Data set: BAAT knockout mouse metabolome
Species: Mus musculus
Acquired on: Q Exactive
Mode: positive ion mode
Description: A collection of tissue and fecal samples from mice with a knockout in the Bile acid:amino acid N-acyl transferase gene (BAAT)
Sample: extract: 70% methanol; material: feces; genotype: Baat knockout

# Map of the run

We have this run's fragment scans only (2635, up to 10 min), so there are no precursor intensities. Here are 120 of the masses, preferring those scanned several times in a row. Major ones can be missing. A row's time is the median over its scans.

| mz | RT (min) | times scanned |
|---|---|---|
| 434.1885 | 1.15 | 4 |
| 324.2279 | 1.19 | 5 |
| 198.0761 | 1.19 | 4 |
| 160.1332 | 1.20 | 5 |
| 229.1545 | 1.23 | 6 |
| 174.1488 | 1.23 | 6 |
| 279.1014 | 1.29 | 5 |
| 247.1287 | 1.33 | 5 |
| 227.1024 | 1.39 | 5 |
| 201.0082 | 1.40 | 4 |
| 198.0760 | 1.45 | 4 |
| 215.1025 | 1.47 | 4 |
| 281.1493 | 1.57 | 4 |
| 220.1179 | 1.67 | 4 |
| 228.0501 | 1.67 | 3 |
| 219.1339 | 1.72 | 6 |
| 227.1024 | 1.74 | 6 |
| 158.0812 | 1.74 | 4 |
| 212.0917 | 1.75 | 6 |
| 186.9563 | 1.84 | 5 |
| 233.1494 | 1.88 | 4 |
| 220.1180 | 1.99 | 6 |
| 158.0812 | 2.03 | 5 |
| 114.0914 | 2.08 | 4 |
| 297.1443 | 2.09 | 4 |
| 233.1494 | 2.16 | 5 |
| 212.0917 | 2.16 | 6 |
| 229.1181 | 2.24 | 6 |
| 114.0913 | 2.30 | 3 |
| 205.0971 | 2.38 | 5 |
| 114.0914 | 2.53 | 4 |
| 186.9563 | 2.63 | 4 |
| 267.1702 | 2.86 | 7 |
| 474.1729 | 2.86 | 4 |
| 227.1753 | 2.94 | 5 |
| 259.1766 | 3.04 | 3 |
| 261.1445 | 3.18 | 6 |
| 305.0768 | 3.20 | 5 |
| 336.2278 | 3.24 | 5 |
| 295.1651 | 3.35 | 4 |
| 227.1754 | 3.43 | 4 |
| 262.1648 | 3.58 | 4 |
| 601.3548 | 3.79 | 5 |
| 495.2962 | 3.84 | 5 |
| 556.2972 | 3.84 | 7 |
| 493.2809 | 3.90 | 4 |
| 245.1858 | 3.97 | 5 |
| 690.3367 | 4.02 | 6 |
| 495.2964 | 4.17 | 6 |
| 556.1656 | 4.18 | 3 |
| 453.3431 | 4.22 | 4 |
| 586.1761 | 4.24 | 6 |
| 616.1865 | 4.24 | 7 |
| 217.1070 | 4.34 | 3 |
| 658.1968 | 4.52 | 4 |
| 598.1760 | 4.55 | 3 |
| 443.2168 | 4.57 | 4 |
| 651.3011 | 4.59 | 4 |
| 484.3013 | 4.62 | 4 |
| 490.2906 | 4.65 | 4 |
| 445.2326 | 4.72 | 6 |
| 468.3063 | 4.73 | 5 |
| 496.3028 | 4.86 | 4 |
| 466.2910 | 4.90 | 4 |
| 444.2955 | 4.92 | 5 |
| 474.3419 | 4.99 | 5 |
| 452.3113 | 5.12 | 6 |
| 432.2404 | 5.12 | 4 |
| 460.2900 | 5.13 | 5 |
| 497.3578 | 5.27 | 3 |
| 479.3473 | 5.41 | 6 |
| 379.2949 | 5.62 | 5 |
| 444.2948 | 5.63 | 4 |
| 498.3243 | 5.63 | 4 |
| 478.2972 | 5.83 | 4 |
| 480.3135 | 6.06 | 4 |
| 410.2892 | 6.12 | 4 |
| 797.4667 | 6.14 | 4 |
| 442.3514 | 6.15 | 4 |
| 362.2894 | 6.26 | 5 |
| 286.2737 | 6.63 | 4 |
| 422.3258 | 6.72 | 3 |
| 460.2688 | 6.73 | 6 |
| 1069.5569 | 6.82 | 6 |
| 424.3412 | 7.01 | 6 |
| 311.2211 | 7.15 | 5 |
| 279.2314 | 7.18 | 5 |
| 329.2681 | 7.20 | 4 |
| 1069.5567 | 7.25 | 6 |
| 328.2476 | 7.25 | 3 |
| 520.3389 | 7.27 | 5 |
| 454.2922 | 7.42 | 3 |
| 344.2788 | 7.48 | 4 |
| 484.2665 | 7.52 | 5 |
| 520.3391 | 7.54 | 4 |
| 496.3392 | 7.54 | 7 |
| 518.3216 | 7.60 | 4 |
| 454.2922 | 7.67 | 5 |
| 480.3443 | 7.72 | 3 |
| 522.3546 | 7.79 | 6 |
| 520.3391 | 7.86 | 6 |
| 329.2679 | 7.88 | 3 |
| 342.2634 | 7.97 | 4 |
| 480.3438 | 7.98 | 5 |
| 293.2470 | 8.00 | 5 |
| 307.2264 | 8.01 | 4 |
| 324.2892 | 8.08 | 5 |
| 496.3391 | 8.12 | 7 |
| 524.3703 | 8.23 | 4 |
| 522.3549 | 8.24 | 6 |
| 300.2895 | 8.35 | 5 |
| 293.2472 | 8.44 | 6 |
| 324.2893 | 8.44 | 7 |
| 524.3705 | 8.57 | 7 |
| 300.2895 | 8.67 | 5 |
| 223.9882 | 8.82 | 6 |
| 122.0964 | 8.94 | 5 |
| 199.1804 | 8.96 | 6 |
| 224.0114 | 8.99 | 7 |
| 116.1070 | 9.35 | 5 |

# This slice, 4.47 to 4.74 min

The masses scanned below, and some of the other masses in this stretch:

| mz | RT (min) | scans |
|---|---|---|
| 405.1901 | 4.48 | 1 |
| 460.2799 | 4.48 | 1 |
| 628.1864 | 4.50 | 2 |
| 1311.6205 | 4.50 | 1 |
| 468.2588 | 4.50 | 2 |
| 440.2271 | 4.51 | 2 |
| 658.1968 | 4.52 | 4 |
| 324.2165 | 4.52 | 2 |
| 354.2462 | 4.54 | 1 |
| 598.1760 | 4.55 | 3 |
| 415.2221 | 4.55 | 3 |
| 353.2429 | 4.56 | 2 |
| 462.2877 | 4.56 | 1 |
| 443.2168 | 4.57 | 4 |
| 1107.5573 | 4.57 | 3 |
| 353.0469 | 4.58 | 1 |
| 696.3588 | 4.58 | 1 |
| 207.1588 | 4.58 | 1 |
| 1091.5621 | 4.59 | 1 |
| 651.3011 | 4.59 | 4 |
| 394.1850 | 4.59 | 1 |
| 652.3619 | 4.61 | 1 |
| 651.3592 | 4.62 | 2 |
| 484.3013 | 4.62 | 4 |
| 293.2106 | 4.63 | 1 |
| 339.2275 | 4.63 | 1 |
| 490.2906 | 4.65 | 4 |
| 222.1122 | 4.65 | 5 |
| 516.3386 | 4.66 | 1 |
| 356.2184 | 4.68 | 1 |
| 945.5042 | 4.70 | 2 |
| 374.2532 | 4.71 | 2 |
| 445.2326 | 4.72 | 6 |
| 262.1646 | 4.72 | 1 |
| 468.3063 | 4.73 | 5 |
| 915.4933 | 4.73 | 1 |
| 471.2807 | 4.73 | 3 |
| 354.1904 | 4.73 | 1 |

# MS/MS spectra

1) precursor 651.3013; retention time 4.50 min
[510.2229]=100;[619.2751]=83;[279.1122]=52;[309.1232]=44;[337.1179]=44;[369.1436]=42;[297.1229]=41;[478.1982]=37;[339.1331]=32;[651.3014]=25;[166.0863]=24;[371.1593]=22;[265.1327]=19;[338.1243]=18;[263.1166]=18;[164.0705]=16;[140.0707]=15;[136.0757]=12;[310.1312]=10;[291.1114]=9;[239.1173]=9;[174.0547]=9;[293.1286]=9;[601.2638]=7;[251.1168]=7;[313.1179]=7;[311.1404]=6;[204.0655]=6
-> Ion formula probably C34H43N4O9+. (p = 0.53).
Fragment ions:
651.3014 C34H43N4O9+ (precursor)
619.2751 C33H39N4O8+
601.2638 C33H37N4O7+
510.2229 C27H32N3O7+
371.1593 C20H23N2O5+
369.1436 C20H21N2O5+
339.1331 C19H19N2O4+
337.1179 C19H17N2O4+
313.1179 C17H17N2O4+
310.1312 C18H18N2O3+•
309.1232 C18H17N2O3+
297.1229 C17H17N2O3+
293.1286 C18H17N2O2+
279.1122 C17H15N2O2+
265.1327 C17H17N2O+
251.1168 C16H15N2O+
239.1173 C15H15N2O+
204.0655 C11H10NO3+
174.0547 C10H8NO2+
166.0863 C9H12NO2+
164.0705 C9H10NO2+
140.0707 C7H10NO2+
136.0757 C8H10NO+

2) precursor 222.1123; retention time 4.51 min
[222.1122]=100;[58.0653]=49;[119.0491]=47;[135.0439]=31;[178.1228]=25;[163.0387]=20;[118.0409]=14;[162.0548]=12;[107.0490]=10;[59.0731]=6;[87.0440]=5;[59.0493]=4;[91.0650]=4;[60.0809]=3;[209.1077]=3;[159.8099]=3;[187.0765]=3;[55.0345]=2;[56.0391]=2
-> Composition C12H16NO3+; not identified further. (p = 1.00).
Fragment ions:
222.1122 C12H16NO3+ (precursor)
178.1228 C11H16NO+
163.0387 C9H7O3+
162.0548 C9H8NO2+
135.0439 C8H7O2+
119.0491 C8H7O+
118.0409 C8H6O+•
107.0490 C7H7O+
87.0440 C4H7O2+
60.0809 C3H10N+
59.0493 C3H7O+
58.0653 C3H8N+

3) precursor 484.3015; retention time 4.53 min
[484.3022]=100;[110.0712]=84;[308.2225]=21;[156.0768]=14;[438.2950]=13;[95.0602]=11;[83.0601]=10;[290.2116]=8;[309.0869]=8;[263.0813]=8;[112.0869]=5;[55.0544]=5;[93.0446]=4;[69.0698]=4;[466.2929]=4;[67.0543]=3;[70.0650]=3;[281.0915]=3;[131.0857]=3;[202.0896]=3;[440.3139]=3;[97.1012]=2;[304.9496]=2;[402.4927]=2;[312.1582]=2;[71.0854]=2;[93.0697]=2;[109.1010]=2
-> Ion C24H42N3O7+, likely [M+H]+ of C24H41N3O7; structure open. (p = 0.76). Likely class: Carboxylic acids and derivatives. This scan alone may not settle the call.
Fragment ions:
484.3022 C24H42N3O7+ (precursor)
438.2950 C23H40N3O5+
308.2225 C18H30NO3+
290.2116 C18H28NO2+
263.0813 C16H11N2O2+
156.0768 C6H10N3O2+
112.0869 C5H10N3+
110.0712 C5H8N3+
95.0602 C5H7N2+
93.0446 C5H5N2+
83.0601 C4H7N2+
69.0698 C5H9+
55.0544 C4H7+

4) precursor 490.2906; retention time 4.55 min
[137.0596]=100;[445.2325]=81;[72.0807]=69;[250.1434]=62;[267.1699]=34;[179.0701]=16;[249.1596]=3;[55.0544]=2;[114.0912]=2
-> Ion formula probably C26H40N3O6+. (p = 0.55).
Fragment ions:
445.2325 C24H33N2O6+
267.1699 C14H23N2O3+
250.1434 C14H20NO3+
179.0701 C10H11O3+
137.0596 C8H9O2+
72.0807 C4H10N+

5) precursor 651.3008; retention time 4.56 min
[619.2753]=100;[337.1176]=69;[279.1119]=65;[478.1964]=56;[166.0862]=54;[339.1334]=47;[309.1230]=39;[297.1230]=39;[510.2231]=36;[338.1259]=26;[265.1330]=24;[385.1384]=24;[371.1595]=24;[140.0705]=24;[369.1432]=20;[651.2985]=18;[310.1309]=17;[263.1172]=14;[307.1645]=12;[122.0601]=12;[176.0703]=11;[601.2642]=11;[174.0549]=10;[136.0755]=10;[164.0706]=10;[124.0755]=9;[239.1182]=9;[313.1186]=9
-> Ion C34H43N4O9+, likely [M+H]+ of C34H42N4O9; structure open. (p = 0.81). Likely class: Tetrapyrroles and derivatives.
Fragment ions:
651.2985 C34H43N4O9+ (precursor)
619.2753 C33H39N4O8+
601.2642 C33H37N4O7+
510.2231 C27H32N3O7+
478.1964 C26H28N3O6+
385.1384 C20H21N2O6+
371.1595 C20H23N2O5+
369.1432 C20H21N2O5+
339.1334 C19H19N2O4+
338.1259 C19H18N2O4+•
337.1176 C19H17N2O4+
313.1186 C17H17N2O4+
310.1309 C18H18N2O3+•
309.1230 C18H17N2O3+
307.1645 C16H23N2O4+
297.1230 C17H17N2O3+
279.1119 C17H15N2O2+
265.1330 C17H17N2O+
263.1172 C17H15N2O+
239.1182 C15H15N2O+
176.0703 C10H10NO2+
174.0549 C10H8NO2+
166.0862 C9H12NO2+
164.0706 C9H10NO2+
140.0705 C7H10NO2+
136.0755 C8H10NO+
124.0755 C7H10NO+
122.0601 C7H8NO+
Chance of each structure for C34H42N4O9 [M+H]+:
6% COC(=O)C1C(=O)c2c([nH]c(CC3NC(=O)C(C)=C3CCO)c2C)C1c1[nH]c(CC2NC(=O)C(CCO)=C2C)c(C)c1CCC(=O)O (in silico)
4% COC(=O)C1C(=O)c2c([nH]c(Cc3[nH]c(C=O)c(C)c3CCO)c2C)C1c1[nH]c(CC2NC(=O)C(CO)C2C)c(C)c1CCC(=O)O (in silico)
90% something else

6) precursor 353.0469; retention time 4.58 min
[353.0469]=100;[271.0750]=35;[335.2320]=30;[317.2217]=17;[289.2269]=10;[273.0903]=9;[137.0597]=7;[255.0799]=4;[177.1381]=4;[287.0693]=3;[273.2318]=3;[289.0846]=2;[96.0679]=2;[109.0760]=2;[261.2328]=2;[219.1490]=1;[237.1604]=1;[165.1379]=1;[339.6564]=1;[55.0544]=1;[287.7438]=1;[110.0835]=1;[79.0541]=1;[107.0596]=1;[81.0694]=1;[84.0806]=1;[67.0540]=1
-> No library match. No confident formula. Neutral losses: SO3 to 273.0903. Fragments with one fitting formula: 137.0597 C8H9O2+.

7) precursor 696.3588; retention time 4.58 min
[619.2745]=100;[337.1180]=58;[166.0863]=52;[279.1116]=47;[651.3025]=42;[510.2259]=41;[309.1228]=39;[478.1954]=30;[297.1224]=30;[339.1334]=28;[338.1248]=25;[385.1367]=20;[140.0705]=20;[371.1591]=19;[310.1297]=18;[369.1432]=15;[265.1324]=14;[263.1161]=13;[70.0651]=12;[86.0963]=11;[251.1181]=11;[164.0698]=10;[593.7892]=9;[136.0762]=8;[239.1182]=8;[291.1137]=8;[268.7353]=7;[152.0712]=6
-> Ion formula probably C34H51N5NaO9+. Another ion of the same compound would help confirm this. (p = 0.61).
Fragment ions:
510.2259 C32H32NO5+
478.1954 C24H29N3NaO6+
385.1367 C18H22N2NaO6+
371.1591 C20H23N2O5+
369.1432 C20H21N2O5+
339.1334 C19H19N2O4+
337.1180 C19H17N2O4+
310.1297 C16H16N5O2+
309.1228 C18H17N2O3+
297.1224 C17H17N2O3+
279.1116 C17H15N2O2+
265.1324 C17H17N2O+
251.1181 C16H15N2O+
239.1182 C15H15N2O+
166.0863 C9H12NO2+
164.0698 C9H10NO2+
152.0712 C8H10NO2+
140.0705 C7H10NO2+
136.0762 C8H10NO+
86.0963 C5H12N+
70.0651 C4H8N+

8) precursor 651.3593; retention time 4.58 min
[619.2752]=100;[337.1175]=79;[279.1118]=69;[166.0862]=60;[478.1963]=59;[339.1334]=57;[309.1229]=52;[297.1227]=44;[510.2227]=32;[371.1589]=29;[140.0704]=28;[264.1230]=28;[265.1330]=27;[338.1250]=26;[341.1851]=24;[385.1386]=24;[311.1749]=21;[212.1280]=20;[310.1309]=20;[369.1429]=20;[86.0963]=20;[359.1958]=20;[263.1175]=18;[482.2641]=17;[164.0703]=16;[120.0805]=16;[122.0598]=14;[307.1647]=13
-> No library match. No confident formula. Fragments with one fitting formula: 166.0862 C9H12NO2+, 140.0704 C7H10NO2+, 122.0598 C7H8NO+, 120.0805 C8H10N+, 86.0963 C5H12N+.

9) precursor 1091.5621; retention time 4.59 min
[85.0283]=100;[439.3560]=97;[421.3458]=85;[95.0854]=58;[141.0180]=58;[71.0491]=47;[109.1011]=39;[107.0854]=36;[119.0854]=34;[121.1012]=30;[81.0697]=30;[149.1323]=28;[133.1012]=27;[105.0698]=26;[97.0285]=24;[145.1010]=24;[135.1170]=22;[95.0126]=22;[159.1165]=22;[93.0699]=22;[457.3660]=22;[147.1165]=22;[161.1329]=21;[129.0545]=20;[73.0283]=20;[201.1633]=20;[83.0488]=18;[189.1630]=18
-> Tentatively Kudzusaponin SA3, CC1OC(OC2C(OC3C(OC4CCC5(C)C(CCC6(C)C5CC=C5C7CC(C)(C)C(O)C(OC8OCC(O)C(O)C8O)C7(C)CCC56C)C4(C)CO)OC(C(=O)O)C(O)C3O)OC(CO)C(O)C2O)C(O)C(O)C1O or a related isomer (C53H86O23, [M+H]+). (p = 0.52). Likely class: Prenol lipids.
Fragment ions:
457.3660 C30H49O3+
439.3560 C30H47O2+
421.3458 C30H45O+
201.1633 C15H21+
189.1630 C14H21+
161.1329 C12H17+
159.1165 C12H15+
149.1323 C11H17+
147.1165 C11H15+
145.1010 C11H13+
141.0180 C6H5O4+
135.1170 C10H15+
133.1012 C10H13+
129.0545 C6H9O3+
121.1012 C9H13+
119.0854 C9H11+
109.1011 C8H13+
107.0854 C8H11+
105.0698 C8H9+
97.0285 C5H5O2+
95.0854 C7H11+
95.0126 C5H3O2+
93.0699 C7H9+
85.0283 C4H5O2+
83.0488 C5H7O+
81.0697 C6H9+
73.0283 C3H5O2+
71.0491 C4H7O+
Chance of each structure for C53H86O23 [M+H]+:
11% Kudzusaponin SA3, CC1OC(OC2C(OC3C(OC4CCC5(C)C(CCC6(C)C5CC=C5C7CC(C)(C)C(O)C(OC8OCC(O)C(O)C8O)C7(C)CCC56C)C4(C)CO)OC(C(=O)O)C(O)C3O)OC(CO)C(O)C2O)C(O)C(O)C1O
4% CC1OC(OC2C(OC3C(OC4CCC5(C)C(CCC6(C)C5CC=C5C7CC(C)(CO)CC(O)C7(C)CCC56C)C4(C)CO)OC(C(=O)O)C(O)C3O)OC(CO)C(O)C2OC2OCC(O)C(O)C2O)C(O)C(O)C1O
85% something else

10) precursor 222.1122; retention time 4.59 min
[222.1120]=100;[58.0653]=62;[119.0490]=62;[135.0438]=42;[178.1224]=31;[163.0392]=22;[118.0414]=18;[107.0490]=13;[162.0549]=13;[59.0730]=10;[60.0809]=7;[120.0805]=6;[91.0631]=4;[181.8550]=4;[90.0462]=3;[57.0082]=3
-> Composition C12H16NO3+; not identified further. (p = 1.00).
Fragment ions:
222.1120 C12H16NO3+ (precursor)
178.1224 C11H16NO+
163.0392 C9H7O3+
162.0549 C9H8NO2+
135.0438 C8H7O2+
120.0805 C8H10N+
119.0490 C8H7O+
118.0414 C8H6O+•
107.0490 C7H7O+
60.0809 C3H10N+
58.0653 C3H8N+

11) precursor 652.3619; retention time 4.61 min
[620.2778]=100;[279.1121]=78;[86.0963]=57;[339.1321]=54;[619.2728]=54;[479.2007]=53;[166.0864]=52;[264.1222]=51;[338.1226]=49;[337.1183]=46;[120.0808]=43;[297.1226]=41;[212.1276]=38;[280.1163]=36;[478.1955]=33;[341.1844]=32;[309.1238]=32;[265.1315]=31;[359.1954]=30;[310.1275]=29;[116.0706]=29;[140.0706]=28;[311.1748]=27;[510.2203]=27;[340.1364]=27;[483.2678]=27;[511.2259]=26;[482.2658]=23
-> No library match. No confident formula. Fragments with one fitting formula: 166.0864 C9H12NO2+, 140.0706 C7H10NO2+, 120.0808 C8H10N+, 116.0706 C5H10NO2+, 86.0963 C5H12N+.

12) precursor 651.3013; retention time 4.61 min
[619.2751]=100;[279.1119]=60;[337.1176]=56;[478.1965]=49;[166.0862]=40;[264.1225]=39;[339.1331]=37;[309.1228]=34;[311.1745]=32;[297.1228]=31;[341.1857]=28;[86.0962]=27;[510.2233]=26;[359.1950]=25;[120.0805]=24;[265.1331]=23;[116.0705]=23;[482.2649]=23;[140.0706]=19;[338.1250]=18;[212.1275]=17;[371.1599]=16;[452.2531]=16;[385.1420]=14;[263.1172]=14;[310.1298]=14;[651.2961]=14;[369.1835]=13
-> Ion C34H43N4O9+, likely [M+H]+ of C34H42N4O9; structure open. This scan alone may not settle the call. (p = 0.75).
Fragment ions:
651.2961 C34H43N4O9+ (precursor)
619.2751 C33H39N4O8+
510.2233 C27H32N3O7+
482.2649 C27H36N3O5+
478.1965 C26H28N3O6+
452.2531 C26H34N3O4+
385.1420 C25H21O4+
371.1599 C20H23N2O5+
369.1835 C26H25O2+
359.1950 C20H27N2O4+
341.1857 C20H25N2O3+
339.1331 C19H19N2O4+
338.1250 C19H18N2O4+•
337.1176 C19H17N2O4+
311.1745 C19H23N2O2+
310.1298 C18H18N2O3+•
309.1228 C18H17N2O3+
297.1228 C17H17N2O3+
279.1119 C17H15N2O2+
265.1331 C17H17N2O+
264.1225 C14H18NO4+
263.1172 C17H15N2O+
212.1275 C11H18NO3+
166.0862 C9H12NO2+
140.0706 C7H10NO2+
120.0805 C8H10N+
116.0705 C5H10NO2+
86.0962 C5H12N+

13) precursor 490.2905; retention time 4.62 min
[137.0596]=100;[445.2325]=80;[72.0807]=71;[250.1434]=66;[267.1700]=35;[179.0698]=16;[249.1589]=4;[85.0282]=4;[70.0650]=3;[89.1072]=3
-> Ion formula probably C26H40N3O6+. (p = 0.55).
Fragment ions:
445.2325 C24H33N2O6+
267.1700 C14H23N2O3+
250.1434 C14H20NO3+
249.1589 C14H21N2O2+
179.0698 C10H11O3+
137.0596 C8H9O2+
72.0807 C4H10N+

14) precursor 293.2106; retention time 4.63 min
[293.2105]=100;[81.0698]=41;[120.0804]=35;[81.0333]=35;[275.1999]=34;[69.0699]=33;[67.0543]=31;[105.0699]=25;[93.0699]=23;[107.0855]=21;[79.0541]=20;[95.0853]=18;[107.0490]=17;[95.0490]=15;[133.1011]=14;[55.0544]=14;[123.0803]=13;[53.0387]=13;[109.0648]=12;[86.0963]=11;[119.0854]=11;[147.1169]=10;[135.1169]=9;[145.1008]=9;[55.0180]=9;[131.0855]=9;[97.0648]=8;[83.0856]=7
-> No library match. No confident formula. Neutral losses: H2O to 275.1999. Fragments with one fitting formula: 147.1169 C11H15+, 145.1008 C11H13+, 135.1169 C10H15+, 133.1011 C10H13+, 131.0855 C10H11+, 123.0803 C8H11O+, 119.0854 C9H11+, 109.0648 C7H9O+, 107.0855 C8H11+, 107.0490 C7H7O+, 105.0699 C8H9+, 97.0648 C6H9O+, 95.0853 C7H11+, 95.0490 C6H7O+, 93.0699 C7H9+, 86.0963 C5H12N+, 83.0856 C6H11+, 81.0698 C6H9+, 81.0333 C5H5O+, 79.0541 C6H7+, 69.0699 C5H9+, 67.0543 C5H7+, 55.0544 C4H7+, 55.0180 C3H3O+, 53.0387 C4H5+.

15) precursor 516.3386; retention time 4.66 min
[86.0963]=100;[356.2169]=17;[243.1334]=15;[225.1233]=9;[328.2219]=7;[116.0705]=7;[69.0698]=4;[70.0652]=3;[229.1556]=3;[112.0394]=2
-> Ion C24H46N5O7+, likely [M+H]+ of C24H45N5O7; structure open. This scan alone may not settle the call. (p = 0.90).
Fragment ions:
356.2169 C17H30N3O5+
328.2219 C16H30N3O4+
243.1334 C11H19N2O4+
225.1233 C11H17N2O3+
116.0705 C5H10NO2+
86.0963 C5H12N+
69.0698 C5H9+

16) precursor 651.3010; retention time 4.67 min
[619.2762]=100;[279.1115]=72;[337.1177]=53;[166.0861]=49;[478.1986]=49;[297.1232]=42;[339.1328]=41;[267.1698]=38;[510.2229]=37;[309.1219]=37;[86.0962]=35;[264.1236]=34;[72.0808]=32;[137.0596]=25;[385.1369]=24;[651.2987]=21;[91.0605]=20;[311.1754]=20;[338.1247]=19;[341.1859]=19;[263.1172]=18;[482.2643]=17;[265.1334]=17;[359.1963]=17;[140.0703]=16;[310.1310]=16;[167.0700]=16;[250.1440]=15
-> Ion C34H43N4O9+, likely [M+H]+ of C34H42N4O9; structure open. This scan alone may not settle the call. (p = 0.81).
Fragment ions:
651.2987 C34H43N4O9+ (precursor)
619.2762 C33H39N4O8+
510.2229 C27H32N3O7+
482.2643 C27H36N3O5+
478.1986 C28H30O7+•
385.1369 C17H23NO9+•
359.1963 C20H27N2O4+
341.1859 C20H25N2O3+
339.1328 C19H19N2O4+
338.1247 C19H18N2O4+•
337.1177 C19H17N2O4+
311.1754 C19H23N2O2+
310.1310 C18H18N2O3+•
297.1232 C17H17N2O3+
267.1698 C14H23N2O3+
265.1334 C17H17N2O+
264.1236 C14H18NO4+
263.1172 C17H15N2O+
250.1440 C14H20NO3+
167.0700 C9H11O3+
166.0861 C9H12NO2+
140.0703 C7H10NO2+
137.0596 C8H9O2+
86.0962 C5H12N+
72.0808 C4H10N+

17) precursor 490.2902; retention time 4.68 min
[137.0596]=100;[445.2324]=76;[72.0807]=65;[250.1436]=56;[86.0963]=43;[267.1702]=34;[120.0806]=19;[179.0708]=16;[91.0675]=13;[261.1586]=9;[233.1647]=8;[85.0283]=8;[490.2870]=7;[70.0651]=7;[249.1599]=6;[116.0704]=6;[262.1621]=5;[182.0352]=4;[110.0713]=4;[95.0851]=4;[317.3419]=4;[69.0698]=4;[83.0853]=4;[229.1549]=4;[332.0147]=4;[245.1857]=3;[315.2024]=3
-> Ion formula probably C24H41N3NaO6+. Another ion of the same compound would help confirm this. (p = 0.52).
Fragment ions:
490.2870 C24H41N3NaO6+ (precursor)
267.1702 C14H23N2O3+
261.1586 C15H21N2O2+
250.1436 C14H20NO3+
249.1599 C14H21N2O2+
233.1647 C14H21N2O+
179.0708 C10H11O3+
137.0596 C8H9O2+
120.0806 C8H10N+
116.0704 C5H10NO2+
110.0713 C5H8N3+
95.0851 C7H11+
86.0963 C5H12N+
85.0283 C4H5O2+
72.0807 C4H10N+
70.0651 C4H8N+

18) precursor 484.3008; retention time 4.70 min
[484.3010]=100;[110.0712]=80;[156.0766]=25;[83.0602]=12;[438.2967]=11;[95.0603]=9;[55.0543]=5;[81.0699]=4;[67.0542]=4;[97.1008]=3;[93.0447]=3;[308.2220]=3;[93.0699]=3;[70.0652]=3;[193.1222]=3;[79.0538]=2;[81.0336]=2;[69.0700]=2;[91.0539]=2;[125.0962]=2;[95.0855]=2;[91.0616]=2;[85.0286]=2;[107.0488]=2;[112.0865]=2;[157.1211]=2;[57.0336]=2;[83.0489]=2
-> Ion C24H42N3O7+, likely [M+H]+ of C24H41N3O7; structure open. (p = 0.77). Likely class: Carboxylic acids and derivatives. This scan alone may not settle the call.
Fragment ions:
484.3010 C24H42N3O7+ (precursor)
438.2967 C23H40N3O5+
156.0766 C6H10N3O2+
110.0712 C5H8N3+
95.0603 C5H7N2+
83.0602 C4H7N2+
81.0699 C6H9+
67.0542 C5H7+
55.0543 C4H7+

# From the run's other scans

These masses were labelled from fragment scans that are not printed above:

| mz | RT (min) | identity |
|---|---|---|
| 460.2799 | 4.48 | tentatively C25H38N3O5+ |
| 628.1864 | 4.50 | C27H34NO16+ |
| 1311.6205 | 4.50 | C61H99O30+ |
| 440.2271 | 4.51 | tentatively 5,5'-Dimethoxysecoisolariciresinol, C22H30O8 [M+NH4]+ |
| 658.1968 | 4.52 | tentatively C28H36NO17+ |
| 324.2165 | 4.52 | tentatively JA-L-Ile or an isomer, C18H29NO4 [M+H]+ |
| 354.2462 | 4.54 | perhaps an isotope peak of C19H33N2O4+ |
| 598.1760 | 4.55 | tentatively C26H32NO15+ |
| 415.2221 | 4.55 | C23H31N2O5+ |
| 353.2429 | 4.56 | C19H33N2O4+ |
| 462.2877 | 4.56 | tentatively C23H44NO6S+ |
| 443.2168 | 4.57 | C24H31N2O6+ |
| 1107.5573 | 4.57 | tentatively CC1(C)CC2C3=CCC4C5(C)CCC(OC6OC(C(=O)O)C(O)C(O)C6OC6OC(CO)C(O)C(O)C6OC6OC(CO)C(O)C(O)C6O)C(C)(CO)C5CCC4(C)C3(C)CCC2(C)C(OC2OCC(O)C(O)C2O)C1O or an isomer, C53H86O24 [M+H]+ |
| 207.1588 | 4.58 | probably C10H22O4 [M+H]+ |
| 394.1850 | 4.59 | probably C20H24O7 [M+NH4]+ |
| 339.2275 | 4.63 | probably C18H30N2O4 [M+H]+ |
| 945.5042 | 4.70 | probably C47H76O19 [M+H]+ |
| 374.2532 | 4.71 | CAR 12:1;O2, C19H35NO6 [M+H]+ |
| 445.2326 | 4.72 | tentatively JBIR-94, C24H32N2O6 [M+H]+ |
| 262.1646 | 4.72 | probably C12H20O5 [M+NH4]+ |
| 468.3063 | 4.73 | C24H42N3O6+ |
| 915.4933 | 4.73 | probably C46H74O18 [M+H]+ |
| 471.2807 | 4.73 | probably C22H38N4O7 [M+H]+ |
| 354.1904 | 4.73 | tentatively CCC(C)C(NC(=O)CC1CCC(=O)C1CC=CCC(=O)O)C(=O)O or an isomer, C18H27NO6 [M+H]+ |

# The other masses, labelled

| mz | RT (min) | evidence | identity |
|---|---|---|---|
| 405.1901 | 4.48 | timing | probably [M+H-H2O]+ of the molecule that gives 440.2271 (tentatively 5,5'-Dimethoxysecoisolariciresinol) |
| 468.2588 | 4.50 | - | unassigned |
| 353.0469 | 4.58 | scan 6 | unassigned |
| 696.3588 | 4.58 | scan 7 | tentatively C34H51N5NaO9+ |
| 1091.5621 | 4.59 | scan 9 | tentatively Kudzusaponin SA3 or an isomer, C53H86O23 [M+H]+ |
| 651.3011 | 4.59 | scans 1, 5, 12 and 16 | probably C34H42N4O9 [M+H]+ |
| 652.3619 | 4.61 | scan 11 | unassigned |
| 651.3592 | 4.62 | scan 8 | unassigned |
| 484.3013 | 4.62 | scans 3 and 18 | probably C24H41N3O7 [M+H]+ |
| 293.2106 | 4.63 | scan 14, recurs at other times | unassigned (perhaps background, or a peak's tail) |
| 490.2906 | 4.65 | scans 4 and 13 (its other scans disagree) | tentatively C26H40N3O6+ |
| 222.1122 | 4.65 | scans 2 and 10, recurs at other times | C12H16NO3+ (perhaps background, or a peak's tail) |
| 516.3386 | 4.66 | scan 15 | probably C24H45N5O7 [M+H]+ |
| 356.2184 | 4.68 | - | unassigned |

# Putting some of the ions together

- At 4.51 min, 2 masses probably come from one molecule, tentatively 5,5'-Dimethoxysecoisolariciresinol (C22H30O8): 440.2271 [M+NH4]+ and 405.1901 [M+H-H2O]+.